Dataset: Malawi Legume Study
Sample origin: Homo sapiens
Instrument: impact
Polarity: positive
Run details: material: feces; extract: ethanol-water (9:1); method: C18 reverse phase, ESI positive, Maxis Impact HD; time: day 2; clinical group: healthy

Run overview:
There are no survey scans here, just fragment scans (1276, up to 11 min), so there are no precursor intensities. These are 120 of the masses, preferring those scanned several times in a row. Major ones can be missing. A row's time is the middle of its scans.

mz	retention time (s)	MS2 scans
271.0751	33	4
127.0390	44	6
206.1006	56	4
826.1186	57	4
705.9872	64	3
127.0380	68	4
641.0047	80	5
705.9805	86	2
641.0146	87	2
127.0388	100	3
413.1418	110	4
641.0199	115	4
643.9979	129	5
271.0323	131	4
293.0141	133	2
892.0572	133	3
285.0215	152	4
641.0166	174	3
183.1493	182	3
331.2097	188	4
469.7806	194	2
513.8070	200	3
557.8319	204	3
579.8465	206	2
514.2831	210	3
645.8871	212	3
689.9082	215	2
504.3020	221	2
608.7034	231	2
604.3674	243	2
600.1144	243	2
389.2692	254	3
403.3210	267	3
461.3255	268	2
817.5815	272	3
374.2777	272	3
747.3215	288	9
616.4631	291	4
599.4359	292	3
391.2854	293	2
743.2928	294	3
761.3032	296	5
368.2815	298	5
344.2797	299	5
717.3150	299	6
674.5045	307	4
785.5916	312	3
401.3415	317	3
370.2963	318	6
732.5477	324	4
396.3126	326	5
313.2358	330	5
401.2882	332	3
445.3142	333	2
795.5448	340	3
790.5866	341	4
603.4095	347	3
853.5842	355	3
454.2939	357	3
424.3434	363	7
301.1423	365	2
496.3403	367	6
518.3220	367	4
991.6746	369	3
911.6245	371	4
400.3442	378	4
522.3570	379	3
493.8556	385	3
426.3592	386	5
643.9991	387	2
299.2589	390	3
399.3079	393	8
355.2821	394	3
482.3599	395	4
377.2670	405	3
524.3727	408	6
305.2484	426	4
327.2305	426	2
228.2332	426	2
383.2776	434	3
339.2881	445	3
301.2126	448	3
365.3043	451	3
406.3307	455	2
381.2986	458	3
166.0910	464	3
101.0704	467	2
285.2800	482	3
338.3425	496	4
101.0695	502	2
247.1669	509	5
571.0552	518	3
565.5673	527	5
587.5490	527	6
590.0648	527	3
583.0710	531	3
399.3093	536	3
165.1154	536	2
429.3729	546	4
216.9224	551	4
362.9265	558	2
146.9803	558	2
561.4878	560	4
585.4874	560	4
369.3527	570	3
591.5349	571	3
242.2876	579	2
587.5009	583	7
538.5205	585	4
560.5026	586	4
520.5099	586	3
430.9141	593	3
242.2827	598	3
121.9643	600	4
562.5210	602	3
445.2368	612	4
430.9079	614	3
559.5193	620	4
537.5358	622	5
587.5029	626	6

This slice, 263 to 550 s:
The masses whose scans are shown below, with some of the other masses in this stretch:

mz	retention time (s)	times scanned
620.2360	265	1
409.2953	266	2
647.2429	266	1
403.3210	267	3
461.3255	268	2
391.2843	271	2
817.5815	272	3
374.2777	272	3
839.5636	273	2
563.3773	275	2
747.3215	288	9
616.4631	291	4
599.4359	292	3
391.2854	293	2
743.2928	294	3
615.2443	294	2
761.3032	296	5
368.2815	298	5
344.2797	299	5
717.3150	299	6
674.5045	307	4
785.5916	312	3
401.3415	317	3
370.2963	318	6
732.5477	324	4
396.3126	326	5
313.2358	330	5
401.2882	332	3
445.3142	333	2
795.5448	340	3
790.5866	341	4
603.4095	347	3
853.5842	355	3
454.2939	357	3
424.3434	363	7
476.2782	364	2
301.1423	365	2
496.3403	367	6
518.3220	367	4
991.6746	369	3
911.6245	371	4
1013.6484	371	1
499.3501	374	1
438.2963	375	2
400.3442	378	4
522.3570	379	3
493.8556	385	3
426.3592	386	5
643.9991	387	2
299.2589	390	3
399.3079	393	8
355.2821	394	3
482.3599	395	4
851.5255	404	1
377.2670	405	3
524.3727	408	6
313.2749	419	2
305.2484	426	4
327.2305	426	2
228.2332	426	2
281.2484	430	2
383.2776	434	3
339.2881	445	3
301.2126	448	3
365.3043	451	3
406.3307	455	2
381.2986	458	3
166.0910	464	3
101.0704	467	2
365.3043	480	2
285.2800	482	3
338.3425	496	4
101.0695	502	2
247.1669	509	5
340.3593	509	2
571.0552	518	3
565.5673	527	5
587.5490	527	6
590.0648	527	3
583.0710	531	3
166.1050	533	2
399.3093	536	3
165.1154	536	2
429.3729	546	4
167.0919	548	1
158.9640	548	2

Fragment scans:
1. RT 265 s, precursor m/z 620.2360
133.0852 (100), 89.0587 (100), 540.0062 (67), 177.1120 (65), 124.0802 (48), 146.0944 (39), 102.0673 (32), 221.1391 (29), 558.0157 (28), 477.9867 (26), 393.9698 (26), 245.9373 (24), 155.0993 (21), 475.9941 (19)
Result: Small ions: 89.0587 C4H9O2+. Commonly read as 89.0587 (polyethylene glycol unit), though other structures fit.

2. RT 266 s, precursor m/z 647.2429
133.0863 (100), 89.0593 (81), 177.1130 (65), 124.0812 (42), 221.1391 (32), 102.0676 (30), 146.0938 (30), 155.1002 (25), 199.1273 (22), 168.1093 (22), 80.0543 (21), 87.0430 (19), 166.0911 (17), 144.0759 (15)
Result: Small ions: 144.0759 C5H10N3O2+, 89.0593 C4H9O2+, 87.0430 C4H7O2+. Commonly read as 89.0593 (polyethylene glycol unit), though other structures fit.

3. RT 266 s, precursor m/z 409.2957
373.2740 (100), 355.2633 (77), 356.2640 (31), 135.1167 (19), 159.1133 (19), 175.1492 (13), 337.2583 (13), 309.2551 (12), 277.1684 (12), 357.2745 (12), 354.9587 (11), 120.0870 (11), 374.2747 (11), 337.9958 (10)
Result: Ion formula C24H41O5+; adduct and structure open. Estimated probability 1.00. Class: Steroids and steroid derivatives.
Structure candidates for C24H40O5 [M+H]+, most likely first:
- Muricholic acid, CC(CCC(=O)O)C1CCC2C3C(O)C(O)C4CC(O)CCC4(C)C3CCC12C, p=0.08
- cholic acid, CC(CCC(=O)O)C1CCC2C3C(O)CC4CC(O)CCC4(C)C3CC(O)C12C, p=0.03
- not listed, p=0.89
Assigned peaks:
- 135.1167 C10H15+
- 175.1492 C13H19+
- 355.2633 C24H35O2+ (loss of 3 H2O)
- 373.2740 C24H37O3+ (loss of 2 H2O)

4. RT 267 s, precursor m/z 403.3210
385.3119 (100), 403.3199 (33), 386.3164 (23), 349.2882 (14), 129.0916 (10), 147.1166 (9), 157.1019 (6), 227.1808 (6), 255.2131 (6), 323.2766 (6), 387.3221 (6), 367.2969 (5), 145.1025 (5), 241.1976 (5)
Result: Ion formula C26H43O3+; adduct and structure open. Estimated probability 1.00. Class: Steroids and steroid derivatives.
Assigned peaks:
- 129.0916 C7H13O2+
- 145.1025 C11H13+
- 147.1166 C11H15+
- 157.1019 C12H13+
- 227.1808 C17H23+
- 349.2882 C26H37+ (loss of 3 H2O)
- 367.2969 C26H39O+ (loss of 2 H2O)
- 385.3119 C26H41O2+ (loss of H2O)
- 403.3199 precursor

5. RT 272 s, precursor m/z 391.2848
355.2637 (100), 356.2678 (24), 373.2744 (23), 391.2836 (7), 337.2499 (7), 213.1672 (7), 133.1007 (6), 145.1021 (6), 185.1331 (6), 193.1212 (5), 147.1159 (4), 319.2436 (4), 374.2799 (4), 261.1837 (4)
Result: Ion formula C24H39O4+; adduct and structure open. Estimated probability 1.00.
Assigned peaks:
- 133.1007 C10H13+
- 145.1021 C11H13+
- 147.1159 C11H15+
- 185.1331 C14H17+
- 193.1212 C12H17O2+
- 261.1837 C17H25O2+
- 319.2436 C24H31+
- 355.2637 C24H35O2+ (loss of 2 H2O)
- 373.2744 C24H37O3+ (loss of H2O)
- 391.2836 precursor

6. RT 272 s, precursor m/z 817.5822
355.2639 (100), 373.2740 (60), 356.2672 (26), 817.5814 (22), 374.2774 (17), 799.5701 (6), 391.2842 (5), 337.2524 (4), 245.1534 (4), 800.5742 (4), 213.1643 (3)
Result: Ion formula C48H81O10+; adduct and structure open. Estimated probability 1.00.
Assigned peaks:
- 337.2524 C24H33O+
- 355.2639 C24H35O2+
- 373.2740 C24H37O3+
- 391.2842 C24H39O4+
- 799.5701 C48H79O9+ (loss of H2O)
- 817.5814 precursor

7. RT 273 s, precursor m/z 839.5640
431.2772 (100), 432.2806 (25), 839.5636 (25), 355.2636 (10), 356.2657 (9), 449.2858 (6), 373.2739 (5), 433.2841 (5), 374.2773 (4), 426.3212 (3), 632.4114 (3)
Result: Ion formula C48H80NaO10+; adduct and structure open. Estimated probability 1.00.

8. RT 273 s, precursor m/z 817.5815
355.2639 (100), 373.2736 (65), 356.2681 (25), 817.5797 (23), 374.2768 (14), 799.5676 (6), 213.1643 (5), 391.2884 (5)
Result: Ion formula C48H81O10+; adduct and structure open. Estimated probability 1.00.
Assigned peaks:
- 213.1643 C16H21+
- 355.2639 C24H35O2+
- 373.2736 C24H37O3+
- 799.5676 C48H79O9+ (loss of H2O)
- 817.5797 precursor

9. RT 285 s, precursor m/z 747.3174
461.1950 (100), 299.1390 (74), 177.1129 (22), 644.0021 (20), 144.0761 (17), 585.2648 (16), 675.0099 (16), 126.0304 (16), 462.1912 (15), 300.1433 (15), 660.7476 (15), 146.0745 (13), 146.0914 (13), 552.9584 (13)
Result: Best ion formula, uncertain: C39H47N4O11+. A better scan would help confirm this. Estimated probability 0.63.
Structure candidates for C39H46N4O11 [M+H]+, most likely first:
- C=CC1=C(C)C(=Cc2[nH]c(Cc3[nH]c(C=C4NC(=O)C(C)=C4C=C)c(C)c3CCC(=O)OCC3OC(O)C(O)C(O)C3O)c(CCC(=O)O)c2C)NC1=O, p=0.21
- C=CC1=C(C)C(=Cc2[nH]c(Cc3[nH]c(C=C4NC(=O)C(C)=C4C=C)c(C)c3CCC(=O)O)c(CCC(=O)OC3OC(CO)C(O)C(O)C3O)c2C)NC1=O, p=0.11
- not listed, p=0.68
Assigned peaks:
- 126.0304 C4H4N3O2+
- 144.0761 C5H10N3O2+
- 146.0914 C5H12N3O2+
- 299.1390 C17H19N2O3+
- 462.1912 C27H28NO6+

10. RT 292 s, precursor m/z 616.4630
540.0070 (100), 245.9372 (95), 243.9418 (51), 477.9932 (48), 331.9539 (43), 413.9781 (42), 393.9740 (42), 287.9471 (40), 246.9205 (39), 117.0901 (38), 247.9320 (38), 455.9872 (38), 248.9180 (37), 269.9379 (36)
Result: Ion formula C30H66NO11+; adduct and structure open. A better scan would help confirm this. Some main peaks are unassigned, so the spectrum may be mixed.

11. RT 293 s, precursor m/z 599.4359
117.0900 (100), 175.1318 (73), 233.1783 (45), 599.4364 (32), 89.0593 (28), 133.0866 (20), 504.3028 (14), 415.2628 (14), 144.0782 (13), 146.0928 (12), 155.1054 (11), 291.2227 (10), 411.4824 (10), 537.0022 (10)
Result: [M+H]+ of C30H62O11; best candidate, uncertain: PPG (10), CC(O)COC(C)COC(C)COC(C)COC(C)COC(C)COC(C)COC(C)COC(C)COC(C)CO. Estimated probability 0.51.
Structure candidates for C30H62O11 [M+H]+, most likely first:
- PPG (10), CC(O)COC(C)COC(C)COC(C)COC(C)COC(C)COC(C)COC(C)COC(C)COC(C)CO, p=0.51
- CC(O)COC(C)COC(C)COC(C)COC(C)COCC(C)OCC(C)OCC(C)OCC(C)OCC(C)O, p=0.17
- not listed, p=0.32
Assigned peaks:
- 89.0593 C4H9O2+
- 117.0900 C6H13O2+
- 133.0866 C6H13O3+
- 175.1318 C9H19O3+
- 599.4364 precursor

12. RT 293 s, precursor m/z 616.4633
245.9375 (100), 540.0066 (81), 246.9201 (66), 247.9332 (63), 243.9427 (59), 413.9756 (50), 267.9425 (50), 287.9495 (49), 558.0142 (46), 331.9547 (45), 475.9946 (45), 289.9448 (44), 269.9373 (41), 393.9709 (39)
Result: Best ion formula, uncertain: C30H66NO11+. A better scan would help confirm this. Some main peaks are unassigned, so the spectrum may be mixed.

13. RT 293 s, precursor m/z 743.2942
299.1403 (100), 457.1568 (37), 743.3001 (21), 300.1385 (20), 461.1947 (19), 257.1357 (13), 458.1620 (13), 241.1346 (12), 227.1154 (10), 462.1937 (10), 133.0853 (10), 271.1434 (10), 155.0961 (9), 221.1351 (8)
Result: Best ion formula, uncertain: C39H43N4O11+. A better scan would help confirm this. Estimated probability 0.74.
Assigned peaks:
- 241.1346 C15H17N2O+
- 257.1357 C8H21N2O7+
- 271.1434 C16H19N2O2+
- 299.1403 C17H19N2O3+
- 743.3001 precursor

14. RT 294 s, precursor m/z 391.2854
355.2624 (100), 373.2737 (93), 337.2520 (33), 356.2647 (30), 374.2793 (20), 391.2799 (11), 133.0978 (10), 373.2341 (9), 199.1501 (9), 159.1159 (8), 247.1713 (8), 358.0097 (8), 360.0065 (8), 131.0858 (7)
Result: [M+H]+ of C24H38O4. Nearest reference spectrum 3a,7k-chenodeoxy-cholic-acid, CC(CCC(=O)O)C1CCC2C3C(=O)CC4CC(O)CCC4(C)C3CCC12C; the fit is partial, so an isomer is as likely.
Assigned peaks:
- 159.1159 C12H15+
- 247.1713 C16H23O2+
- 337.2520 C24H33O+ (loss of 3 H2O)
- 355.2624 C24H35O2+ (loss of 2 H2O)
- 373.2737 C24H37O3+ (loss of H2O)
- 391.2799 precursor

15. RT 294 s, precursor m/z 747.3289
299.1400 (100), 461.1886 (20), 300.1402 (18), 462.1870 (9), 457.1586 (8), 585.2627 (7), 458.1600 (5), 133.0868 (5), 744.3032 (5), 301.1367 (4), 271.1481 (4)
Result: Best ion formula, uncertain: C39H47N4O11+. A better scan would help confirm this. Estimated probability 0.70.
Structure candidates for C39H46N4O11 [M+H]+, most likely first:
- C=CC1=C(C)C(=Cc2[nH]c(Cc3[nH]c(C=C4NC(=O)C(C)=C4C=C)c(C)c3CCC(=O)OCC3OC(O)C(O)C(O)C3O)c(CCC(=O)O)c2C)NC1=O, p=0.25
- C=CC1=C(C)C(=Cc2[nH]c(Cc3[nH]c(C=C4NC(=O)C(C)=C4C=C)c(C)c3CCC(=O)O)c(CCC(=O)OC3OC(CO)C(O)C(O)C3O)c2C)NC1=O, p=0.05
- not listed, p=0.70
Assigned peaks:
- 299.1400 C17H19N2O3+
- 301.1367 C8H21N4O8+
- 458.1600 C27H24NO6+
- 462.1870 C22H28N3O8+

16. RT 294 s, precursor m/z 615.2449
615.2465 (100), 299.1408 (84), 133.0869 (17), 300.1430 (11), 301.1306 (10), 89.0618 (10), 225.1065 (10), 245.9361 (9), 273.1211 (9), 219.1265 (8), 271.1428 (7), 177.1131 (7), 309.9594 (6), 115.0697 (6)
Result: Best ion formula, uncertain: C33H35N4O8+. Estimated probability 0.53.
Assigned peaks:
- 225.1065 C7H17N2O6+
- 271.1428 C16H19N2O2+
- 615.2465 precursor

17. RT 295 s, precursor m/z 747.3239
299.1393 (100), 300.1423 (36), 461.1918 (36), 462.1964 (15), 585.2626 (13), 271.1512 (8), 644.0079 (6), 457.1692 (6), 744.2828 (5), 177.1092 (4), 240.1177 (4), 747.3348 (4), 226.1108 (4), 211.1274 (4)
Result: Best ion formula, uncertain: C39H47N4O11+. Estimated probability 0.67.
Structure candidates for C39H46N4O11 [M+H]+, most likely first:
- C=CC1=C(C)C(=Cc2[nH]c(Cc3[nH]c(C=C4NC(=O)C(C)=C4C=C)c(C)c3CCC(=O)OCC3OC(O)C(O)C(O)C3O)c(CCC(=O)O)c2C)NC1=O, p=0.39
- C=CC1=C(C)C(=Cc2[nH]c(Cc3[nH]c(C=C4NC(=O)C(C)=C4C=C)c(C)c3CCC(=O)O)c(CCC(=O)OC3OC(CO)C(O)C(O)C3O)c2C)NC1=O, p=0.19
- not listed, p=0.42
Assigned peaks:
- 240.1177 C7H18N3O6+
- 271.1512 C9H23N2O7+
- 299.1393 C17H19N2O3+

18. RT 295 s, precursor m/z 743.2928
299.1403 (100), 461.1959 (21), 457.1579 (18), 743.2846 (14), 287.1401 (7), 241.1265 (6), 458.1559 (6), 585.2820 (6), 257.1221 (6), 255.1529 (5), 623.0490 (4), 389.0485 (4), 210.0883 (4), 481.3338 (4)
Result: Best ion formula, uncertain: C39H43N4O11+. A better scan would help confirm this. Estimated probability 0.74.
Assigned peaks:
- 210.0883 C9H12N3O3+
- 257.1221 C9H21O8+
- 287.1401 C16H19N2O3+
- 299.1403 C17H19N2O3+
- 458.1559 C22H24N3O8+
- 743.2846 precursor

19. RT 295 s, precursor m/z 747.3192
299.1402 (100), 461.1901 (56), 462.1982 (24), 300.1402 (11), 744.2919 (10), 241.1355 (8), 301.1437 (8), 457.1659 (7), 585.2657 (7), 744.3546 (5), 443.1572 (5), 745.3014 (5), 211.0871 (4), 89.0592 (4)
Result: Tentatively C=CC1=C(C)C(=Cc2[nH]c(Cc3[nH]c(C=C4NC(=O)C(C)=C4C=C)c(C)c3CCC(=O)OCC3OC(O)C(O)C(O)C3O)c(CCC(=O)O)c2C)NC1=O or a related isomer (C39H46N4O11, [M+H]+). Estimated probability 0.52.
Structure candidates for C39H46N4O11 [M+H]+, most likely first:
- C=CC1=C(C)C(=Cc2[nH]c(Cc3[nH]c(C=C4NC(=O)C(C)=C4C=C)c(C)c3CCC(=O)OCC3OC(O)C(O)C(O)C3O)c(CCC(=O)O)c2C)NC1=O, p=0.08
- C=CC1=C(C)C(=Cc2[nH]c(Cc3[nH]c(C=C4NC(=O)C(C)=C4C=C)c(C)c3CCC(=O)O)c(CCC(=O)OC3OC(CO)C(O)C(O)C3O)c2C)NC1=O, p=0.08
- C=CC1=C(C)C(=Cc2[nH]c(Cc3[nH]c(C=C4NC(=O)C(C)=C4C=C)c(C)c3CCC(=O)O)c(CCC(=O)OC3C(O)OC(CO)C(O)C3O)c2C)NC1=O (in silico), p=0.03
- not listed, p=0.81
Assigned peaks:
- 241.1355 C15H17N2O+
- 299.1402 C17H19N2O3+
- 457.1659 C28H25O6+
- 462.1982 C20H32NO11+
- 585.2657 C32H41O10+

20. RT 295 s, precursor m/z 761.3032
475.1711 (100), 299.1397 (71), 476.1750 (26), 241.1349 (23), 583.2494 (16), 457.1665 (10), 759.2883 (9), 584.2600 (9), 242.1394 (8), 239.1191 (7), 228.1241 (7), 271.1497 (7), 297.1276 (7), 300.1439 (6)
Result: Ion C39H45N4O12+, likely [M+H]+ of C39H44N4O12; structure open. Estimated probability 0.86.
Structure candidates for C39H44N4O12 [M+H]+, most likely first:
- Bilirubin glucuronide, C=CC1=C(C)C(=Cc2[nH]c(Cc3[nH]c(C=C4NC(=O)C(C)=C4C=C)c(C)c3CCC(=O)O)c(CCC(=O)OC3OC(C(=O)O)C(O)C(O)C3O)c2C)NC1=O, p=0.25
- mono(glucosyluronic acid)bilirubin, C=CC1=C(C)C(=Cc2[nH]c(Cc3[nH]c(C=C4NC(=O)C(C)=C4C=C)c(C)c3CCC(=O)OC3OC(C(=O)O)C(O)C(O)C3O)c(CCC(=O)O)c2C)NC1=O, p=0.21
- C=CC1=C(C)C(=Cc2[nH]c(Cc3[nH]c(C=C4NC(=O)C(C)=C4C=C)c(C)c3CCC(=O)O)c(CCC(=O)OC3C(O)OC(C(=O)O)C(O)C3O)c2C)NC1=O, p=0.06
- not listed, p=0.48
Assigned peaks:
- 228.1241 C11H18NO4+
- 239.1191 C15H15N2O+
- 241.1349 C15H17N2O+
- 299.1397 C17H19N2O3+
- 457.1665 C28H25O6+

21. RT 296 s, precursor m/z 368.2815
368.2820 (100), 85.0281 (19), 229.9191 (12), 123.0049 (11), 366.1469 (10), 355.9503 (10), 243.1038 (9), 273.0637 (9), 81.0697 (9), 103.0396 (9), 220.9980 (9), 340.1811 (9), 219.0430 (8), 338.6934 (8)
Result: Ion formula C21H38NO4+; adduct and structure open. A better scan would help confirm this.

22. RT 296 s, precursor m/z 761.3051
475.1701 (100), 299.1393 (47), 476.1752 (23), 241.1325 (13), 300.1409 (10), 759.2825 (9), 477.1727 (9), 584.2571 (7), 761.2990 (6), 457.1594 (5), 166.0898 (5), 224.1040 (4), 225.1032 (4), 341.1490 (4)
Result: Ion C39H45N4O12+, likely [M+H]+ of C39H44N4O12; structure open. Estimated probability 0.85. Class: Tetrapyrroles and derivatives.
Structure candidates for C39H44N4O12 [M+H]+, most likely first:
- Bilirubin glucuronide, C=CC1=C(C)C(=Cc2[nH]c(Cc3[nH]c(C=C4NC(=O)C(C)=C4C=C)c(C)c3CCC(=O)O)c(CCC(=O)OC3OC(C(=O)O)C(O)C(O)C3O)c2C)NC1=O, p=0.22
- mono(glucosyluronic acid)bilirubin, C=CC1=C(C)C(=Cc2[nH]c(Cc3[nH]c(C=C4NC(=O)C(C)=C4C=C)c(C)c3CCC(=O)OC3OC(C(=O)O)C(O)C(O)C3O)c(CCC(=O)O)c2C)NC1=O, p=0.13
- C=CC1=C(C)C(=Cc2[nH]c(Cc3[nH]c(C=C4NC(=O)C(C)=C4C=C)c(C)c3CCC(=O)O)c(CCC(=O)OC3C(O)OC(C(=O)O)C(O)C3O)c2C)NC1=O, p=0.12
- C=CC1=C(C)C(=Cc2[nH]c(Cc3[nH]c(C=C4NC(=O)C(C)=C4C=C)c(C)c3CCC(=O)OC3C(O)C(O)OC(C(=O)O)C3O)c(CCC(=O)O)c2C)NC1=O, p=0.04
- C=CC1=C(C)C(=Cc2[nH]c(Cc3[nH]c(C=C4NC(=O)C(C)=C4C=C)c(C)c3CCC(=O)O)c(CCC(=O)OC3C(O)C(O)OC(C(=O)O)C3O)c2C)NC1=O, p=0.03
- not listed, p=0.46
Assigned peaks:
- 224.1040 C10H14N3O3+
- 225.1032 C14H13N2O+
- 241.1325 C15H17N2O+
- 299.1393 C17H19N2O3+
- 761.2990 precursor

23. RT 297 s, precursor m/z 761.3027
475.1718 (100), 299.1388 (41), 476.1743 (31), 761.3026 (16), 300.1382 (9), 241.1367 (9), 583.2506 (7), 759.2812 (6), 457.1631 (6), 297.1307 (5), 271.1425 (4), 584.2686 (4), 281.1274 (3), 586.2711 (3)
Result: Ion C39H45N4O12+, likely [M+H]+ of C39H44N4O12; structure open. Estimated probability 0.85. Class: Tetrapyrroles and derivatives.
Structure candidates for C39H44N4O12 [M+H]+, most likely first:
- Bilirubin glucuronide, C=CC1=C(C)C(=Cc2[nH]c(Cc3[nH]c(C=C4NC(=O)C(C)=C4C=C)c(C)c3CCC(=O)O)c(CCC(=O)OC3OC(C(=O)O)C(O)C(O)C3O)c2C)NC1=O, p=0.22
- mono(glucosyluronic acid)bilirubin, C=CC1=C(C)C(=Cc2[nH]c(Cc3[nH]c(C=C4NC(=O)C(C)=C4C=C)c(C)c3CCC(=O)OC3OC(C(=O)O)C(O)C(O)C3O)c(CCC(=O)O)c2C)NC1=O, p=0.13
- C=CC1=C(C)C(=Cc2[nH]c(Cc3[nH]c(C=C4NC(=O)C(C)=C4C=C)c(C)c3CCC(=O)O)c(CCC(=O)OC3C(O)OC(C(=O)O)C(O)C3O)c2C)NC1=O, p=0.12
- C=CC1=C(C)C(=Cc2[nH]c(Cc3[nH]c(C=C4NC(=O)C(C)=C4C=C)c(C)c3CCC(=O)OC3C(O)C(O)OC(C(=O)O)C3O)c(CCC(=O)O)c2C)NC1=O, p=0.04
- C=CC1=C(C)C(=Cc2[nH]c(Cc3[nH]c(C=C4NC(=O)C(C)=C4C=C)c(C)c3CCC(=O)O)c(CCC(=O)OC3C(O)C(O)OC(C(=O)O)C3O)c2C)NC1=O, p=0.03
- not listed, p=0.46
Assigned peaks:
- 271.1425 C16H19N2O2+
- 297.1307 C10H21N2O8+
- 299.1388 C17H19N2O3+
- 761.3026 precursor

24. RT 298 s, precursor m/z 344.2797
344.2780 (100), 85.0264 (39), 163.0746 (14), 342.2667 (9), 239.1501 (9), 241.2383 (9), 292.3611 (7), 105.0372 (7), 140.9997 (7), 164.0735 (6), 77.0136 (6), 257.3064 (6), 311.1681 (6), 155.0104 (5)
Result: Best ion formula, uncertain: C19H38NO4+.

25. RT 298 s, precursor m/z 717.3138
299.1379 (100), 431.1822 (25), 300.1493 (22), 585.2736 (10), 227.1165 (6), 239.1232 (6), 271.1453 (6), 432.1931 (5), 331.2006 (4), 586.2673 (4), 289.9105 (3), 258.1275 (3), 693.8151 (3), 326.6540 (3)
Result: Best ion formula, uncertain: C38H45N4O10+. A better scan would help confirm this. Estimated probability 0.72.
Structure candidates for C38H44N4O10 [M+H]+, most likely first:
- C=CC1=C(C)C(=Cc2[nH]c(Cc3[nH]c(C=C4NC(=O)C(C)=C4C=C)c(C)c3CCC(=O)O)c(CCC(=O)OC3OCC(O)C(O)C3O)c2C)NC1=O, p=0.25
- not listed, p=0.75
Assigned peaks:
- 227.1165 C14H15N2O+
- 239.1232 C8H19N2O6+
- 271.1453 C16H19N2O2+
- 299.1379 C17H19N2O3+
- 300.1493 C20H18N3+
- 331.2006 C19H27N2O3+
- 585.2736 C33H37N4O6+

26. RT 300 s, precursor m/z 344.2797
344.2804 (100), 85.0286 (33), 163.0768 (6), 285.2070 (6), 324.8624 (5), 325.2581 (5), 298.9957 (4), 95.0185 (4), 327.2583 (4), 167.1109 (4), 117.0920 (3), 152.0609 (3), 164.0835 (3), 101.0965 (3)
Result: Ion formula C19H38NO4+; adduct and structure open. Estimated probability 0.97.
Assigned peaks:
- 85.0286 C4H5O2+
- 101.0965 C6H13O+
- 117.0920 C6H13O2+
- 285.2070 C16H29O4+ (loss of C3H9N)
- 344.2804 precursor

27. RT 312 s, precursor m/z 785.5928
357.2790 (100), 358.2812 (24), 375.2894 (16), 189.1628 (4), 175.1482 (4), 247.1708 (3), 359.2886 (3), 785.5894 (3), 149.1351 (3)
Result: Ion formula C48H81O8+; adduct and structure open. Estimated probability 1.00.
Assigned peaks:
- 357.2790 C24H37O2+
- 375.2894 C24H39O3+
- 785.5894 precursor

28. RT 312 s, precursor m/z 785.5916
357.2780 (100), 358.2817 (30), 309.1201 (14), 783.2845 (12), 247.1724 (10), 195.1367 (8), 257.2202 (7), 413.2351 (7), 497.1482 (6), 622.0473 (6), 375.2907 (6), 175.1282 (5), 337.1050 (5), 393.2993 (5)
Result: Ion formula C48H81O8+; adduct and structure open. Estimated probability 0.99.
Assigned peaks:
- 195.1367 C12H19O2+
- 337.1050 C20H17O5+
- 357.2780 C24H37O2+
- 375.2907 C24H39O3+
- 393.2993 C24H41O4+
- 413.2351 C25H33O5+

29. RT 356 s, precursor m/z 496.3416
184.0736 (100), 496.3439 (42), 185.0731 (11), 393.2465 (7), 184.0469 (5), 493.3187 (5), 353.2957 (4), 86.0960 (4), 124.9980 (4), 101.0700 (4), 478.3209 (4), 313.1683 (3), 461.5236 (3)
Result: Ion formula C24H51NO7P+; adduct and structure open. Estimated probability 0.99.
Assigned peaks:
- 184.0736 C5H15NO4P+
- 496.3439 precursor

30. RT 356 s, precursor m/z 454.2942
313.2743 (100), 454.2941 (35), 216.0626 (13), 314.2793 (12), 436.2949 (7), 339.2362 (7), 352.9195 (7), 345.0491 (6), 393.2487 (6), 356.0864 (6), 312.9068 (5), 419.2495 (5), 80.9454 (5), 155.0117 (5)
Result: Fragments are those of a lysophosphatidylethanolamine. Mass fits LPE 16:0, C21H44NO7P, as [M+H]+.
Assigned peaks:
- 216.0626 C5H15NO6P+
- 313.2743 C19H37O3+
- 454.2941 precursor

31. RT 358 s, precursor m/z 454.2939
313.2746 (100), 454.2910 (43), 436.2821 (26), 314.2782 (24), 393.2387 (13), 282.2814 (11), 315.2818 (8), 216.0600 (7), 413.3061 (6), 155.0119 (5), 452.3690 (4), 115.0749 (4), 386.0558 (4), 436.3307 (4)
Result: LPE 16:0, C21H44NO7P, [M+H]+; lysophosphatidylethanolamine by its class-specific fragments. Branching and the place of the chain on the backbone are not determined.
Assigned peaks:
- 282.2814 C18H36NO+
- 313.2746 C19H37O3+
- 393.2387 C19H38O6P+ (loss of C2H7NO)
- 436.2821 C21H43NO6P+ (loss of H2O)
- 454.2910 precursor

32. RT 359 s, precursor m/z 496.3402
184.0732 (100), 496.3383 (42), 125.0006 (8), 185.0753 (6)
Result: Ion formula C24H51NO7P+; adduct and structure open. Estimated probability 0.99. Class: Glycerophospholipids.
Assigned peaks:
- 125.0006 C2H6O4P+
- 184.0732 C5H15NO4P+
- 496.3383 precursor

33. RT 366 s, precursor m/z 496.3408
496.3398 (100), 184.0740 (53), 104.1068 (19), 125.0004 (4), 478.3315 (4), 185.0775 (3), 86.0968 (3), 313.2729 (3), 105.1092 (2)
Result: [M+H]+ of LPC 16:0, C24H50NO7P (rule-based lipid annotation). The spectrum gives chain length, not branching or attachment site.
Assigned peaks:
- 86.0968 C5H12N+
- 104.1068 C5H14NO+
- 125.0004 C2H6O4P+
- 184.0740 C5H15NO4P+
- 313.2729 C19H37O3+
- 478.3315 C24H49NO6P+ (loss of H2O)
- 496.3398 precursor

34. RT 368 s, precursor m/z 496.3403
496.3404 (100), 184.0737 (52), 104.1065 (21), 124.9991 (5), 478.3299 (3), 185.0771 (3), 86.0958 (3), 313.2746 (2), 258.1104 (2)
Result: Level 3: LPC 16:0 | C24H50NO7P | [M+H]+.
Assigned peaks:
- 86.0958 C5H12N+
- 104.1065 C5H14NO+
- 124.9991 C2H6O4P+
- 184.0737 C5H15NO4P+
- 313.2746 C19H37O3+
- 478.3299 C24H49NO6P+ (loss of H2O)
- 496.3404 precursor

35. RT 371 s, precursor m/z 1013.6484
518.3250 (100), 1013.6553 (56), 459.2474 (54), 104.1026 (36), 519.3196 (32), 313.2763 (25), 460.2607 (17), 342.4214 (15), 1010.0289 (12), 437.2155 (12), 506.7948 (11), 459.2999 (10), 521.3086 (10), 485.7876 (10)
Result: Elutes with scan 33, and together they fit one molecule, C24H50NO7P, as [M+H]+ there and [2M+Na]+ here. A weak lead: LPC 16:0, C24H50NO7P, [2M+Na]+. Another ion of the same compound would help confirm this. Estimated probability 0.66.

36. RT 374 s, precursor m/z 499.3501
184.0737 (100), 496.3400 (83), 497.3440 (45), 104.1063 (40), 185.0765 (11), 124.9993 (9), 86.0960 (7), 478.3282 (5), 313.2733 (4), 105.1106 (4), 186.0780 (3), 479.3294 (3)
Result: Small ions: 104.1063 C5H14NO+, 86.0960 C5H12N+. Commonly read as 104.1063 (choline), though other structures fit.

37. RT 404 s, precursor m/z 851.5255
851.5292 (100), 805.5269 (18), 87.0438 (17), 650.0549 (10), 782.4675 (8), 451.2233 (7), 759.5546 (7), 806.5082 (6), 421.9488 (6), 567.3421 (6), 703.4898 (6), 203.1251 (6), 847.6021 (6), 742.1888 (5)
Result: Losses from the precursor: CH3NO to 806.5082. Small ions: 87.0438 C4H7O2+.

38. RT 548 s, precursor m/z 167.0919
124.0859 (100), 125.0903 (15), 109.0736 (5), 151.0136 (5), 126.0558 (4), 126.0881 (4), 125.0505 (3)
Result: Best ion formula, uncertain: C7H11N4O+. A better scan would help confirm this. Estimated probability 0.66.
Structure candidates for C7H10N4O [M+H]+, most likely first:
- (2,6-dimethylpyrimidin-4-yl)urea, Cc1cc(NC(N)=O)nc(C)n1, p=0.16
- not listed, p=0.84
Assigned peaks:
- 124.0859 C6H10N3+ (loss of HNCO)

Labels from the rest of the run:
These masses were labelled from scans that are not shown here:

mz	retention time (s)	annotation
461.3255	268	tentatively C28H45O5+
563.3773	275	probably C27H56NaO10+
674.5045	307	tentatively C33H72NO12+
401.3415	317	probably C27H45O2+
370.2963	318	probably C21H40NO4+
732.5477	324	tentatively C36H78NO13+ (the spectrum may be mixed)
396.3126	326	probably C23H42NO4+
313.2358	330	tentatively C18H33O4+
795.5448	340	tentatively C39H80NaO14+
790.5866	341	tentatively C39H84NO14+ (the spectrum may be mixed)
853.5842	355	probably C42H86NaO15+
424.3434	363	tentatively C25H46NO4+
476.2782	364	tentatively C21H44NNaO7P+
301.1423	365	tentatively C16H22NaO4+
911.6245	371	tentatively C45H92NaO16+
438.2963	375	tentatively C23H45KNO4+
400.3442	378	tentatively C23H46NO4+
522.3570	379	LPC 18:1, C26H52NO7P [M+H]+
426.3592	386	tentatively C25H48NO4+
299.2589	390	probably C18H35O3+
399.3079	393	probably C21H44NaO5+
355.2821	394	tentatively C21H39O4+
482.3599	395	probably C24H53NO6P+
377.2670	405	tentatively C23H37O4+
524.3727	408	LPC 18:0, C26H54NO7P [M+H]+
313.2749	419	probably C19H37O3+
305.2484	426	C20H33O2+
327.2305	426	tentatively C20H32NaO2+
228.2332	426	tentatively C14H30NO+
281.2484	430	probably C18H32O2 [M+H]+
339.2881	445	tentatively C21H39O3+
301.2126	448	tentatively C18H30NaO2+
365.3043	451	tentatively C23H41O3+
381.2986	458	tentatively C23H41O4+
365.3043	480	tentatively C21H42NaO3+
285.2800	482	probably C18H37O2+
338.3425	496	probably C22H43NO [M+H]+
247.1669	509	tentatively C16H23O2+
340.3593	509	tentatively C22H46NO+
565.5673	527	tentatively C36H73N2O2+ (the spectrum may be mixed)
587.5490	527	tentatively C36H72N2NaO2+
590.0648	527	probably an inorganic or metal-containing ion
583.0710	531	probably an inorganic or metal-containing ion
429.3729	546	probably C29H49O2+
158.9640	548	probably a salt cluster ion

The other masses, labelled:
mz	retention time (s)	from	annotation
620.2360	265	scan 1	unknown
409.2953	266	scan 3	C24H41O5+
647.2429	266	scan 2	unknown
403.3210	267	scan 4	C26H43O3+
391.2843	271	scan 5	C24H39O4+
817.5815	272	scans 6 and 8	C48H81O10+
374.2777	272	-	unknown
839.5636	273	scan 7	C48H80NaO10+
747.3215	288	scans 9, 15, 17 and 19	tentatively C=CC1=C(C)C(=Cc2[nH]c(Cc3[nH]c(C=C4NC(=O)C(C)=C4C=C)c(C)c3CCC(=O)OCC3OC(O)C(O)C(O)C3O)c(CCC(=O)O)c2C)NC1=O or an isomer, C39H46N4O11 [M+H]+
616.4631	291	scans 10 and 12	probably C30H66NO11+ (the spectrum may be mixed)
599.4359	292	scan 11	tentatively PPG (10), C30H62O11 [M+H]+, usually a lab contaminant
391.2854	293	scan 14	tentatively 3a,7k-chenodeoxy-cholic-acid or an isomer, C24H38O4 [M+H]+
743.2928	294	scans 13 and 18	tentatively C39H43N4O11+
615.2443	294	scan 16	tentatively C33H35N4O8+
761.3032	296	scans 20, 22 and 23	probably C39H44N4O12 [M+H]+
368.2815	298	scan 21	probably C21H38NO4+
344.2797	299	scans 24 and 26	tentatively C19H38NO4+
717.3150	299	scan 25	tentatively C38H45N4O10+
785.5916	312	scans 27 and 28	C48H81O8+
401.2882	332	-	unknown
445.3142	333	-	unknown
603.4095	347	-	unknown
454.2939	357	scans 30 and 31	LPE 16:0, C21H44NO7P [M+H]+
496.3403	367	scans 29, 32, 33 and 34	LPC 16:0, C24H50NO7P [M+H]+
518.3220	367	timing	probably [M+Na]+ of the molecule that gives 496.3403 (LPC 16:0)
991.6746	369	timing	probably [2M+H]+ of the molecule that gives 496.3403 (LPC 16:0)
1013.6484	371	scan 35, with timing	probably [2M+Na]+ of the molecule that gives 496.3403 (LPC 16:0)
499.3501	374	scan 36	unknown
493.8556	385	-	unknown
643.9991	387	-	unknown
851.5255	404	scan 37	unknown
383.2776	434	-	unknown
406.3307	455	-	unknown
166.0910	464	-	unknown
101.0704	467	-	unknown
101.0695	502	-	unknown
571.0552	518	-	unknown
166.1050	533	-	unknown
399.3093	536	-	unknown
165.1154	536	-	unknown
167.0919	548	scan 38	tentatively C7H11N4O+

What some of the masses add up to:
- At 367 s, 4 masses probably come from one molecule, LPC 16:0 (C24H50NO7P): 496.3403 [M+H]+, 518.3220 [M+Na]+, 991.6746 [2M+H]+ and 1013.6484 [2M+Na]+.